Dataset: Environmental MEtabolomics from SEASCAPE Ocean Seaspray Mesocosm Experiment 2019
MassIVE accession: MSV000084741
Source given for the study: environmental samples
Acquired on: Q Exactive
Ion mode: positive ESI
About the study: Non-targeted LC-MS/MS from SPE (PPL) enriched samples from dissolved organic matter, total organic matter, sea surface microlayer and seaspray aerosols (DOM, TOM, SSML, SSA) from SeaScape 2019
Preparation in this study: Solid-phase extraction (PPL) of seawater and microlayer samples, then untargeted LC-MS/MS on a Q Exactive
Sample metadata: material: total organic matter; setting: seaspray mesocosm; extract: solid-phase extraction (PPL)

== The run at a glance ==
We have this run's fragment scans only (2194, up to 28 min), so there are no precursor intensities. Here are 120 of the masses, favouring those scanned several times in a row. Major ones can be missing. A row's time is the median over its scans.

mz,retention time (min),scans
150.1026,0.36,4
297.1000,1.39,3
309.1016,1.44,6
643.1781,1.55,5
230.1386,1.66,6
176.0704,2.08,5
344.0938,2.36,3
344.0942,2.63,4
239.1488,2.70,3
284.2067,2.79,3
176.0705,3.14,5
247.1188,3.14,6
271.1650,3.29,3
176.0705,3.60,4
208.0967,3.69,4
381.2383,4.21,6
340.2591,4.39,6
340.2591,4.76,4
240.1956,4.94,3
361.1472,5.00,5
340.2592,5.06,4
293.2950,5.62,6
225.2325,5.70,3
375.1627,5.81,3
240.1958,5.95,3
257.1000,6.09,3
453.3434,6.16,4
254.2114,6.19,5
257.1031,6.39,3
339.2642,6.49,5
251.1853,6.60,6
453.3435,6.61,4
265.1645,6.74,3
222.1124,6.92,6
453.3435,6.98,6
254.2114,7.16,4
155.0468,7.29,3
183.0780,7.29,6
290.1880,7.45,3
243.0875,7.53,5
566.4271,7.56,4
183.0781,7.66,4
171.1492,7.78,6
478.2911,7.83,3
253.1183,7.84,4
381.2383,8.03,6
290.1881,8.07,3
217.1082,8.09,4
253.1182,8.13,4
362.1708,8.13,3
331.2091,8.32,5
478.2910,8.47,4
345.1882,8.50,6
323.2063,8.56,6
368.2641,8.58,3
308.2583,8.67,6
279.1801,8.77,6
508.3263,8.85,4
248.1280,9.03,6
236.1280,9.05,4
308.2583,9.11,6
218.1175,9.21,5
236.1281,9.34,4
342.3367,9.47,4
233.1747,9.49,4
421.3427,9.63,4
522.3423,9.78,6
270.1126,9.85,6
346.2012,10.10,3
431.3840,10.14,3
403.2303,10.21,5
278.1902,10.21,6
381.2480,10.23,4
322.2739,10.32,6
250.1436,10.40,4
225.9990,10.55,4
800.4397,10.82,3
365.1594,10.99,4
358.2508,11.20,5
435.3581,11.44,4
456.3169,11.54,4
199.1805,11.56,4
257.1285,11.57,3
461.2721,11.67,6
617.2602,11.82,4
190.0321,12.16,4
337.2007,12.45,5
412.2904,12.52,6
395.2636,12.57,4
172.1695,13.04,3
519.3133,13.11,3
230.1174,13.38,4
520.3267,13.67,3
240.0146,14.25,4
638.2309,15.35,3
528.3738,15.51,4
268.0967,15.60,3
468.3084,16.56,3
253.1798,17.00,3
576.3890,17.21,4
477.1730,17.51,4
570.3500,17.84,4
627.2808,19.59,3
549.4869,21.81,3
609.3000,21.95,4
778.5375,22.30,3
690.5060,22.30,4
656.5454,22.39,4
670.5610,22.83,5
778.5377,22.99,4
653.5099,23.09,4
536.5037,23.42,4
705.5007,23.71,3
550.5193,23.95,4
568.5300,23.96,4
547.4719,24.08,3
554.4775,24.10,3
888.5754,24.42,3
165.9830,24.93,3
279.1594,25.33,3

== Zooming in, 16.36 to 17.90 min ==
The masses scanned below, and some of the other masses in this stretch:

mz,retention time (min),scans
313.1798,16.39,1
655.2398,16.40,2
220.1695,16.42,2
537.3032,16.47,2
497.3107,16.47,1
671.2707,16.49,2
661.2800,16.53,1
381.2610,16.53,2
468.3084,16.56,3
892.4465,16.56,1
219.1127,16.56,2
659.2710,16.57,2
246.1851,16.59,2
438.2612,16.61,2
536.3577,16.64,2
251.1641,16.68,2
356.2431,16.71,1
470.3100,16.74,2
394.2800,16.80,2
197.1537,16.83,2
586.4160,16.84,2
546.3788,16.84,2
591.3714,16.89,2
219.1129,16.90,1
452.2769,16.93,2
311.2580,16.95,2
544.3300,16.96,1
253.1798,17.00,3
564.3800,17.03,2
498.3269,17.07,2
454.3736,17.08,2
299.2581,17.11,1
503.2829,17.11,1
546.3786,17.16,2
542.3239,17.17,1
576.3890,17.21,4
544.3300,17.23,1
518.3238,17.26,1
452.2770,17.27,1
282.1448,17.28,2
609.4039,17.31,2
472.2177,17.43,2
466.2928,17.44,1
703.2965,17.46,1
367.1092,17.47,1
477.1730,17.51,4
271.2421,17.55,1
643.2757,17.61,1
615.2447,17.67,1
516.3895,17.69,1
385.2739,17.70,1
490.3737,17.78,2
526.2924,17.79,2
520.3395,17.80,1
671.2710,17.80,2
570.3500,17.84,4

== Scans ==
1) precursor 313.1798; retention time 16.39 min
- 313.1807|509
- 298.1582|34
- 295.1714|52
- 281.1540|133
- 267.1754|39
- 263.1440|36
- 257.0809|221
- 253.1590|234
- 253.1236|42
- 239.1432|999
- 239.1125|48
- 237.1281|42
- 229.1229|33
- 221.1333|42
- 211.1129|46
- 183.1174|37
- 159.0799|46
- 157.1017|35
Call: The ion is C20H25O3+. Confidence 0.99.
Peak formulas, by exact mass: 159.0799: C11H11O+; 221.1333: C17H17+ (C3H8O3 lost); 237.1281: C17H17O+ (C3H8O2 lost); 239.1432: C17H19O+ (C3H6O2 lost); 253.1590: C18H21O+ (C2H4O2 lost); 281.1540: C19H21O2+ (CH4O lost); 313.1807: C20H25O3+ (precursor)

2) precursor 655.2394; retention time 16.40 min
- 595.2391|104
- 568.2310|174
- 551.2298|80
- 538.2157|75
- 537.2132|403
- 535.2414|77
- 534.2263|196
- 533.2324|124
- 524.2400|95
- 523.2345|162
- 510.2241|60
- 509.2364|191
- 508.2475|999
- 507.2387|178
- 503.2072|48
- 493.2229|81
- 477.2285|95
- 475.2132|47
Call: Ion formula probably C35H35N4O9+. Another ion of the same compound would help confirm this. Confidence 0.50.
Peak formulas, by exact mass: 475.2132: C30H27N4O2+; 477.2285: C30H29N4O2+; 508.2475: C33H34NO4+; 523.2345: C31H31N4O4+; 533.2324: C33H31N3O4+•; 551.2298: C32H31N4O5+; 568.2310: C32H32N4O6+•

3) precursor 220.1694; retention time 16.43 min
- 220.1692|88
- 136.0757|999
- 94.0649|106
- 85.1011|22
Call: Ion C14H22NO+, likely [M+H]+ of C14H21NO; structure open. Confidence 0.98.
Peak formulas, by exact mass: 94.0649: C6H8N+; 136.0757: C8H10NO+ (C6H12 lost); 220.1692: C14H22NO+ (precursor)

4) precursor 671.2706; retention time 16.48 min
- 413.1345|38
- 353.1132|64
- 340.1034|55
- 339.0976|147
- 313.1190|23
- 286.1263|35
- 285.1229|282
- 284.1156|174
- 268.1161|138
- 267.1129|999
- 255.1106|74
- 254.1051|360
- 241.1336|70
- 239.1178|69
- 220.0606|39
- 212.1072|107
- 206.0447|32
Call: Ion formula probably C36H39N4O9+. Confidence 0.58.
Peak formulas, by exact mass: 212.1072: C14H14NO+; 239.1178: C15H15N2O+; 241.1336: C15H17N2O+; 254.1051: C15H14N2O2+•; 267.1129: C16H15N2O2+; 284.1156: C16H16N2O3+•; 285.1229: C16H17N2O3+; 339.0976: C18H15N2O5+; 353.1132: C19H17N2O5+

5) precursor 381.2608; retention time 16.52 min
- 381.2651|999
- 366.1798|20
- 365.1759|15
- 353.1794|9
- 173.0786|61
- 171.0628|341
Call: Ranked ion formulas (unconfirmed): C20H38NaO5+, score 0.16.

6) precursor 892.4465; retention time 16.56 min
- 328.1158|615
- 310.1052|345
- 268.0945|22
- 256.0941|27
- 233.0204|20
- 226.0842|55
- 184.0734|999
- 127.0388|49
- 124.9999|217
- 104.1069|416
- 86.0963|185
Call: Low-mass fragments fit 104.1069 C5H14NO+, 86.0963 C5H12N+. Possible markers: 104.1069 (choline).

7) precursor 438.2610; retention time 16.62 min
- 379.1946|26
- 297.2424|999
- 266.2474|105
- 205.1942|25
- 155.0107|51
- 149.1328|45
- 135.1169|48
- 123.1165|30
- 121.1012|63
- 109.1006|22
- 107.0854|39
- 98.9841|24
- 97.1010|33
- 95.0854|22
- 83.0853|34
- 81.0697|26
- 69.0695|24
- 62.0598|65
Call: lysophosphatidylethanolamine; LPE 15:1; C20H40NO7P; [M+H]+.
Peak formulas, by exact mass: 62.0598: C2H8NO+; 121.1012: C9H13+; 135.1169: C10H15+; 149.1328: C11H17+; 155.0107: C3H8O5P+; 266.2474: C17H32NO+; 297.2424: C18H33O3+

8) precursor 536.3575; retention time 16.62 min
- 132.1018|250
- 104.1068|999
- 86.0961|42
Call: Ranked ion formulas (unconfirmed): C30H50NO7+, score 0.85. Under C30H50NO7+: fragments: 132.1018 C6H14NO2+, 104.1068 C5H14NO+, 86.0961 C5H12N+.

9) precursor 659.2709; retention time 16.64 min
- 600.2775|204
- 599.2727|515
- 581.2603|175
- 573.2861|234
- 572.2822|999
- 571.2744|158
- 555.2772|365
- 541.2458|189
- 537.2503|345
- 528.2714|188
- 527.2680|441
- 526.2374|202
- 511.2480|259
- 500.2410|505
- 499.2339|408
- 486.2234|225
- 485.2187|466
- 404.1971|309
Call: Ion C35H39N4O9+, likely [M+H]+ of C35H38N4O9; structure open. A better scan would help confirm this. Confidence 0.71.
Peak formulas, by exact mass: 404.1971: C24H26N3O3+; 485.2187: C28H29N4O4+; 526.2374: C34H30N4O2+•; 527.2680: C33H37NO5+•; 537.2503: C32H33N4O4+

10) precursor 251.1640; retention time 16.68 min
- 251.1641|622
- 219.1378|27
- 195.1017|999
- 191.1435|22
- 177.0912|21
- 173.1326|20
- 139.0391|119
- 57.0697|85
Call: [M+H]+ of C15H22O3; best candidate, uncertain: 3,5-Di-Tert-Butyl-4-Hydroxybenzoic Acid, CC(C)(C)c1cc(C(=O)O)cc(C(C)(C)C)c1O. Confidence 0.57. Likely class: Benzene and substituted derivatives.
Peak formulas, by exact mass: 57.0697: C4H9+; 139.0391: C7H7O3+; 195.1017: C11H15O3+ (C4H8 lost); 251.1641: C15H23O3+ (precursor)
Ranked candidates for C15H22O3 [M+H]+: 3,5-Di-Tert-Butyl-4-Hydroxybenzoic Acid, CC(C)(C)c1cc(C(=O)O)cc(C(C)(C)C)c1O (57%); other (43%)

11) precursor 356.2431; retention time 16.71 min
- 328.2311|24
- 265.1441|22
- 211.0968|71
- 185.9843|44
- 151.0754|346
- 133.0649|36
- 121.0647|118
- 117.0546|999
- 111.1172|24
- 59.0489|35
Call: Ion C19H34NO5+, likely [M+NH4]+ of C19H30O5; structure open. Confidence 0.95. Likely class: Benzene and substituted derivatives.
Peak formulas, by exact mass: 117.0546: C5H9O3+; 121.0647: C8H9O+; 151.0754: C9H11O2+; 211.0968: C11H15O4+

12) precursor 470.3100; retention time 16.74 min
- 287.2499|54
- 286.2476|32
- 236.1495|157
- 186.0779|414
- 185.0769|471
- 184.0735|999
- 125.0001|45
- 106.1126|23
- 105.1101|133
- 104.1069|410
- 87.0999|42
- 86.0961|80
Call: Low-mass fragments fit 104.1069 C5H14NO+, 86.0961 C5H12N+. Possible markers: 104.1069 (choline).

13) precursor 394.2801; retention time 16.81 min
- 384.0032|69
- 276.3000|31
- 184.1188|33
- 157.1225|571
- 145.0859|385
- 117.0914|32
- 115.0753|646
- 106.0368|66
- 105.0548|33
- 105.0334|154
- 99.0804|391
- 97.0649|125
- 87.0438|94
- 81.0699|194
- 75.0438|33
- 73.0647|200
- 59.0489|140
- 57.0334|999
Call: Ion C19H40NO7+, likely [M+NH4]+ of C19H36O7; structure open. Confidence 0.97.
Peak formulas, by exact mass: 57.0334: C3H5O+; 59.0489: C3H7O+; 73.0647: C4H9O+; 81.0699: C6H9+; 87.0438: C4H7O2+; 97.0649: C6H9O+; 99.0804: C6H11O+; 105.0334: C7H5O+; 115.0753: C6H11O2+; 145.0859: C7H13O3+; 157.1225: C9H17O2+

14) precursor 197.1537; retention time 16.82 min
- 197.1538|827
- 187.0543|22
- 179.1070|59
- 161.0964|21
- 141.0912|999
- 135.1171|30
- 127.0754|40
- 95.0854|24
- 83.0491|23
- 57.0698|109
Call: Ion C12H21O2+, likely [M+H]+ of C12H20O2; structure open. Confidence 0.89.
Peak formulas, by exact mass: 57.0698: C4H9+; 127.0754: C7H11O2+ (C5H10 lost); 141.0912: C8H13O2+ (C4H8 lost); 197.1538: C12H21O2+ (precursor)

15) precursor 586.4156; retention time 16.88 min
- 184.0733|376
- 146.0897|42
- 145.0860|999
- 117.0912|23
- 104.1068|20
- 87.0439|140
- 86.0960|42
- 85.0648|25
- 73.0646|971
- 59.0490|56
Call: Low-mass fragments fit 145.0860 C7H13O3+, 87.0439 C4H7O2+, 73.0646 C4H9O+, 59.0490 C3H7O+.

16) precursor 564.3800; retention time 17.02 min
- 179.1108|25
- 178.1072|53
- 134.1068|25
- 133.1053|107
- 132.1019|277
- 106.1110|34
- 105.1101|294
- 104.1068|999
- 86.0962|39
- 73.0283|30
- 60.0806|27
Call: Low-mass fragments fit 132.1019 C6H14NO2+, 104.1068 C5H14NO+. Possible markers: 104.1068 (choline).

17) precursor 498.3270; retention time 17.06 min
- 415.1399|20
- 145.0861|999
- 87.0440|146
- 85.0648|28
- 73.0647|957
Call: Ion C23H48NO10+, likely [M+NH4]+ of C23H44O10; structure open. Confidence 0.91. Likely class: Carboxylic acids and derivatives.
Peak formulas, by exact mass: 73.0647: C4H9O+; 87.0440: C4H7O2+; 145.0861: C7H13O3+

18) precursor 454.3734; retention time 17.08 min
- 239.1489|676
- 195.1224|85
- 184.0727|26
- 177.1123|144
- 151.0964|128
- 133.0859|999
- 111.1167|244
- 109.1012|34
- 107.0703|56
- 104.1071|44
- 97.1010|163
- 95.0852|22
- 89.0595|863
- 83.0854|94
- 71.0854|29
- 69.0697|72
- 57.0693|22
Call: [M+NH4]+ of C23H48O7; a weak lead is CCCCCCCCCCCOCCOCCOCCOCCOCCOCCO or something close to it. Confidence 0.53.
Peak formulas, by exact mass: 69.0697: C5H9+; 83.0854: C6H11+; 89.0595: C4H9O2+; 97.1010: C7H13+; 107.0703: C4H11O3+; 111.1167: C8H15+; 133.0859: C6H13O3+; 151.0964: C6H15O4+; 177.1123: C8H17O4+; 195.1224: C8H19O5+; 239.1489: C10H23O6+

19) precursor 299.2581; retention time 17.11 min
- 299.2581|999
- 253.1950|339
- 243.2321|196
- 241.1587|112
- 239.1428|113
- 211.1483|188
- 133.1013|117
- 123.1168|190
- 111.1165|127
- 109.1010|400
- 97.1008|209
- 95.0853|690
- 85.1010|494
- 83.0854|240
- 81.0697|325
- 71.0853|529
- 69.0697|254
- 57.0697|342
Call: The ion is C18H35O3+. Confidence 1.00. Likely class: Glycerolipids.
Peak formulas, by exact mass: 57.0697: C4H9+; 69.0697: C5H9+; 71.0853: C5H11+; 81.0697: C6H9+; 83.0854: C6H11+; 85.1010: C6H13+; 95.0853: C7H11+; 97.1008: C7H13+; 109.1010: C8H13+; 111.1165: C8H15+; 123.1168: C9H15+; 133.1013: C10H13+; 243.2321: C15H31O2+ (C3H4O lost); 299.2581: C18H35O3+ (precursor)

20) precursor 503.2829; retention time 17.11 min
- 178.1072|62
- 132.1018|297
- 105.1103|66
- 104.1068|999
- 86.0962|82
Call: Comes out with scan 17, and the two masses fit one molecule, C23H44O10, as [M+NH4]+ there and [M+Na]+ here. The ion is then C23H44NaO10+.

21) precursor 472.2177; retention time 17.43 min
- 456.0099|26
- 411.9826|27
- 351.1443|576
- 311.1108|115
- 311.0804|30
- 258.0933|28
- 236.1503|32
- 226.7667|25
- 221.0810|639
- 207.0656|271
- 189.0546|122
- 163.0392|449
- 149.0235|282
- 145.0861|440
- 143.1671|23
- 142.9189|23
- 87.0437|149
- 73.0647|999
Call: Ion C22H34NO10+, likely [M+NH4]+ of C22H30O10; structure open. Confidence 0.99.
Peak formulas, by exact mass: 73.0647: C4H9O+; 87.0437: C4H7O2+; 145.0861: C7H13O3+; 149.0235: C8H5O3+; 163.0392: C9H7O3+; 189.0546: C11H9O3+; 207.0656: C11H11O4+; 221.0810: C12H13O4+; 351.1443: C18H23O7+

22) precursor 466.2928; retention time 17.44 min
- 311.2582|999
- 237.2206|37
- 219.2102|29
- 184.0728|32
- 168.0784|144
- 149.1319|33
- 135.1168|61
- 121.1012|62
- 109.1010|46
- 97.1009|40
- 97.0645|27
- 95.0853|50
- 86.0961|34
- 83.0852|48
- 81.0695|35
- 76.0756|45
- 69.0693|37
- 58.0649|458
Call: Ion C22H45NO7P+, likely [M+H]+ of C22H44NO7P; structure open. Confidence 0.93. Likely class: Glycerophospholipids.
Peak formulas, by exact mass: 58.0649: C3H8N+; 76.0756: C3H10NO+; 83.0852: C6H11+; 95.0853: C7H11+; 97.1009: C7H13+; 109.1010: C8H13+; 121.1012: C9H13+; 135.1168: C10H15+; 168.0784: C5H15NO3P+; 311.2582: C19H35O3+
Ranked candidates for C22H44NO7P [M+H]+: CCCCCCC=CCCCCCCCC(=O)OCC(O)COP(=O)(O)OCCNC (in silico) (15%); other (85%)

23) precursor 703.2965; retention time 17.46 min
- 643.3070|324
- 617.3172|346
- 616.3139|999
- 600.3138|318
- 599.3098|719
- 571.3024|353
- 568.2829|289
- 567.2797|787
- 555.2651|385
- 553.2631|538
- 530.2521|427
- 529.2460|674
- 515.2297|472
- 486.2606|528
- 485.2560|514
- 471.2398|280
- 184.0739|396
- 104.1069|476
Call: Low-mass fragments fit 104.1069 C5H14NO+. Possible markers: 104.1069 (choline).

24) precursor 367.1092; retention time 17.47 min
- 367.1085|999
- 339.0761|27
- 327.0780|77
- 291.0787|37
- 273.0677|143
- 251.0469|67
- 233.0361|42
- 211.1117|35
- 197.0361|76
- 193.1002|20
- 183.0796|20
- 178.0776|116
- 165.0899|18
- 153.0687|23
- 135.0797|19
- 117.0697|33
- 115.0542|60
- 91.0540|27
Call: Ion C21H20O4P+, likely [M+H]+ of C21H19O4P; structure open. Confidence 0.92.
Peak formulas, by exact mass: 91.0540: C7H7+; 115.0542: C9H7+; 117.0697: C9H9+; 135.0797: C9H11O+; 178.0776: C14H10+•; 183.0796: C13H11O+; 193.1002: C15H13+; 197.0361: C9H10O3P+; 211.1117: C15H15O+; 233.0361: C12H10O3P+; 251.0469: C12H12O4P+; 273.0677: C15H14O3P+ (C6H6O lost); 291.0787: C15H16O4P+ (C6H4 lost); 327.0780: C18H16O4P+ (C3H4 lost); 367.1085: C21H20O4P+ (precursor)
Ranked candidates for C21H19O4P [M+H]+: diphenyl (4-prop-1-en-2-ylphenyl) phosphate, C=C(C)c1ccc(OP(=O)(Oc2ccccc2)Oc2ccccc2)cc1 (8%); CC=Cc1ccc(OP(=O)(Oc2ccccc2)Oc2ccccc2)cc1 (in silico) (4%); diphenyl (2-prop-2-enylphenyl) phosphate, C=CCc1ccccc1OP(=O)(Oc1ccccc1)Oc1ccccc1 (3%); other (85%)

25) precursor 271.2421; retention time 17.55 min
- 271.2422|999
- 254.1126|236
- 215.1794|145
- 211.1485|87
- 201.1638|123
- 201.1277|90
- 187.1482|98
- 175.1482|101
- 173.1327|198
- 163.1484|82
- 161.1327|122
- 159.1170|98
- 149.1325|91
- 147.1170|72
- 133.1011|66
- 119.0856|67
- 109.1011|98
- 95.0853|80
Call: The ion is C20H31+. Confidence 1.00.
Peak formulas, by exact mass: 95.0853: C7H11+; 109.1011: C8H13+; 119.0856: C9H11+; 133.1011: C10H13+; 147.1170: C11H15+; 149.1325: C11H17+; 159.1170: C12H15+; 161.1327: C12H17+; 163.1484: C12H19+; 173.1327: C13H17+ (C7H14 lost); 175.1482: C13H19+ (C7H12 lost); 187.1482: C14H19+ (C6H12 lost); 201.1638: C15H21+ (C5H10 lost); 215.1794: C16H23+ (C4H8 lost); 271.2422: C20H31+ (precursor)

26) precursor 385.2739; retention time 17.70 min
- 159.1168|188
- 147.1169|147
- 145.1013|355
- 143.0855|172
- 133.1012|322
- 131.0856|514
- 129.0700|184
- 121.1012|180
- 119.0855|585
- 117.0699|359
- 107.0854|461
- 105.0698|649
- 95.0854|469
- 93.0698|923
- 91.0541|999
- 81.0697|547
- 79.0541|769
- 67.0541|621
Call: The ion is C25H37O3+. Confidence 0.99.
Peak formulas, by exact mass: 67.0541: C5H7+; 79.0541: C6H7+; 81.0697: C6H9+; 91.0541: C7H7+; 93.0698: C7H9+; 95.0854: C7H11+; 105.0698: C8H9+; 107.0854: C8H11+; 117.0699: C9H9+; 119.0855: C9H11+; 121.1012: C9H13+; 129.0700: C10H9+; 131.0856: C10H11+; 133.1012: C10H13+; 143.0855: C11H11+; 145.1013: C11H13+; 147.1169: C11H15+; 159.1168: C12H15+

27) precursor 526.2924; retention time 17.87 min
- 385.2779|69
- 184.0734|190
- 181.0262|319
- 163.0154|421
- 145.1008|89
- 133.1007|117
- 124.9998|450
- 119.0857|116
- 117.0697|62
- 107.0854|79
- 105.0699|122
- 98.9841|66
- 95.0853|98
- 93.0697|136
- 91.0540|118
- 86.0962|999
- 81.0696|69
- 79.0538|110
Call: The ion is C27H45NO7P+. Confidence 0.96. Likely class: Glycerophospholipids.
Peak formulas, by exact mass: 79.0538: C6H7+; 81.0696: C6H9+; 86.0962: C5H12N+; 91.0540: C7H7+; 93.0697: C7H9+; 95.0853: C7H11+; 98.9841: H4O4P+; 105.0699: C8H9+; 107.0854: C8H11+; 117.0697: C9H9+; 119.0857: C9H11+; 124.9998: C2H6O4P+; 133.1007: C10H13+; 145.1008: C11H13+; 163.0154: C5H8O4P+; 181.0262: C5H10O5P+; 184.0734: C5H15NO4P+

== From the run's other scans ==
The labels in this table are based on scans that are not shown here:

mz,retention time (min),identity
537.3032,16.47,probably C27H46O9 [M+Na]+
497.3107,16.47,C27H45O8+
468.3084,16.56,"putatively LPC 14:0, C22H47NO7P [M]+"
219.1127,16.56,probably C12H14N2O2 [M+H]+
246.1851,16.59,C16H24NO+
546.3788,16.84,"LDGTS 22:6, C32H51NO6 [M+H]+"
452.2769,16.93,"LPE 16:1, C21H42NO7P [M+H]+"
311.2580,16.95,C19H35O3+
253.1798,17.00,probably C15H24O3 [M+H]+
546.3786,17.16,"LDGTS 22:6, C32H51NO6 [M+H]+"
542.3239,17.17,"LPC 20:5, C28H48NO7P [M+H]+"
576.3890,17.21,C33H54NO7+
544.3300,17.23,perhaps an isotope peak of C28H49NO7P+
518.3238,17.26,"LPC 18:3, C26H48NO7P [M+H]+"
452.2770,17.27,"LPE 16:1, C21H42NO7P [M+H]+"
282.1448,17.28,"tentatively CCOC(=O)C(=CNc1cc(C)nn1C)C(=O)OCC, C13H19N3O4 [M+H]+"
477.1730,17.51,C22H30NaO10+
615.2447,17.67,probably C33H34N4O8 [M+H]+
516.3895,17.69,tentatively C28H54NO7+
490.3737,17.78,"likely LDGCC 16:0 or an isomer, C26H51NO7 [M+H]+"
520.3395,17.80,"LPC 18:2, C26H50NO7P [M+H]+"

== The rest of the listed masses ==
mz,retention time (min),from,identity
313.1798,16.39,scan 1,C20H25O3+
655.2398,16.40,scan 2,tentatively C35H35N4O9+
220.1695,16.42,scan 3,probably C14H21NO [M+H]+
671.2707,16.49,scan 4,tentatively C36H39N4O9+
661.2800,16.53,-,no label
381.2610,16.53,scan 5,no label
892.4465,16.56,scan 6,no label
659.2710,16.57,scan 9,probably C35H38N4O9 [M+H]+
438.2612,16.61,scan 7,"LPE 15:1, C20H40NO7P [M+H]+"
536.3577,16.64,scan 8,no label
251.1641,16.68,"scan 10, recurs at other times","tentatively 3,5-Di-Tert-Butyl-4-Hydroxybenzoic Acid, C15H22O3 [M+H]+, usually a lab contaminant (perhaps background, or a peak's tail)"
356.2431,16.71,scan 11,probably C19H30O5 [M+NH4]+
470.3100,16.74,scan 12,no label
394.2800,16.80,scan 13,probably C19H36O7 [M+NH4]+
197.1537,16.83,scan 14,probably C12H20O2 [M+H]+
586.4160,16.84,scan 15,no label
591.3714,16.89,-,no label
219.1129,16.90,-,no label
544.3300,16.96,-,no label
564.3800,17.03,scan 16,no label
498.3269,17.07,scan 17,probably C23H44O10 [M+NH4]+
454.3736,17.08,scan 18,"tentatively CCCCCCCCCCCOCCOCCOCCOCCOCCOCCO or an isomer, C23H48O7 [M+NH4]+, usually a lab contaminant"
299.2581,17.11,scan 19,C18H35O3+
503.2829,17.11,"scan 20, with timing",probably [M+Na]+ of the molecule that gives 498.3269 (C23H44O10)
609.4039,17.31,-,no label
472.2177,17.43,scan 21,probably C22H30O10 [M+NH4]+
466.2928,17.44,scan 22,probably C22H44NO7P [M+H]+
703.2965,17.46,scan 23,no label
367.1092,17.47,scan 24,probably C21H19O4P [M+H]+
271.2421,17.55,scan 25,C20H31+
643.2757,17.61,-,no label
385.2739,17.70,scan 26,C25H37O3+
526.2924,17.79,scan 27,C27H45NO7P+
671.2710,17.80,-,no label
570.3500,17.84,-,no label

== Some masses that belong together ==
- At 17.07 min, 2 masses probably come from one molecule, C23H44O10: 498.3269 [M+NH4]+ and 503.2829 [M+Na]+.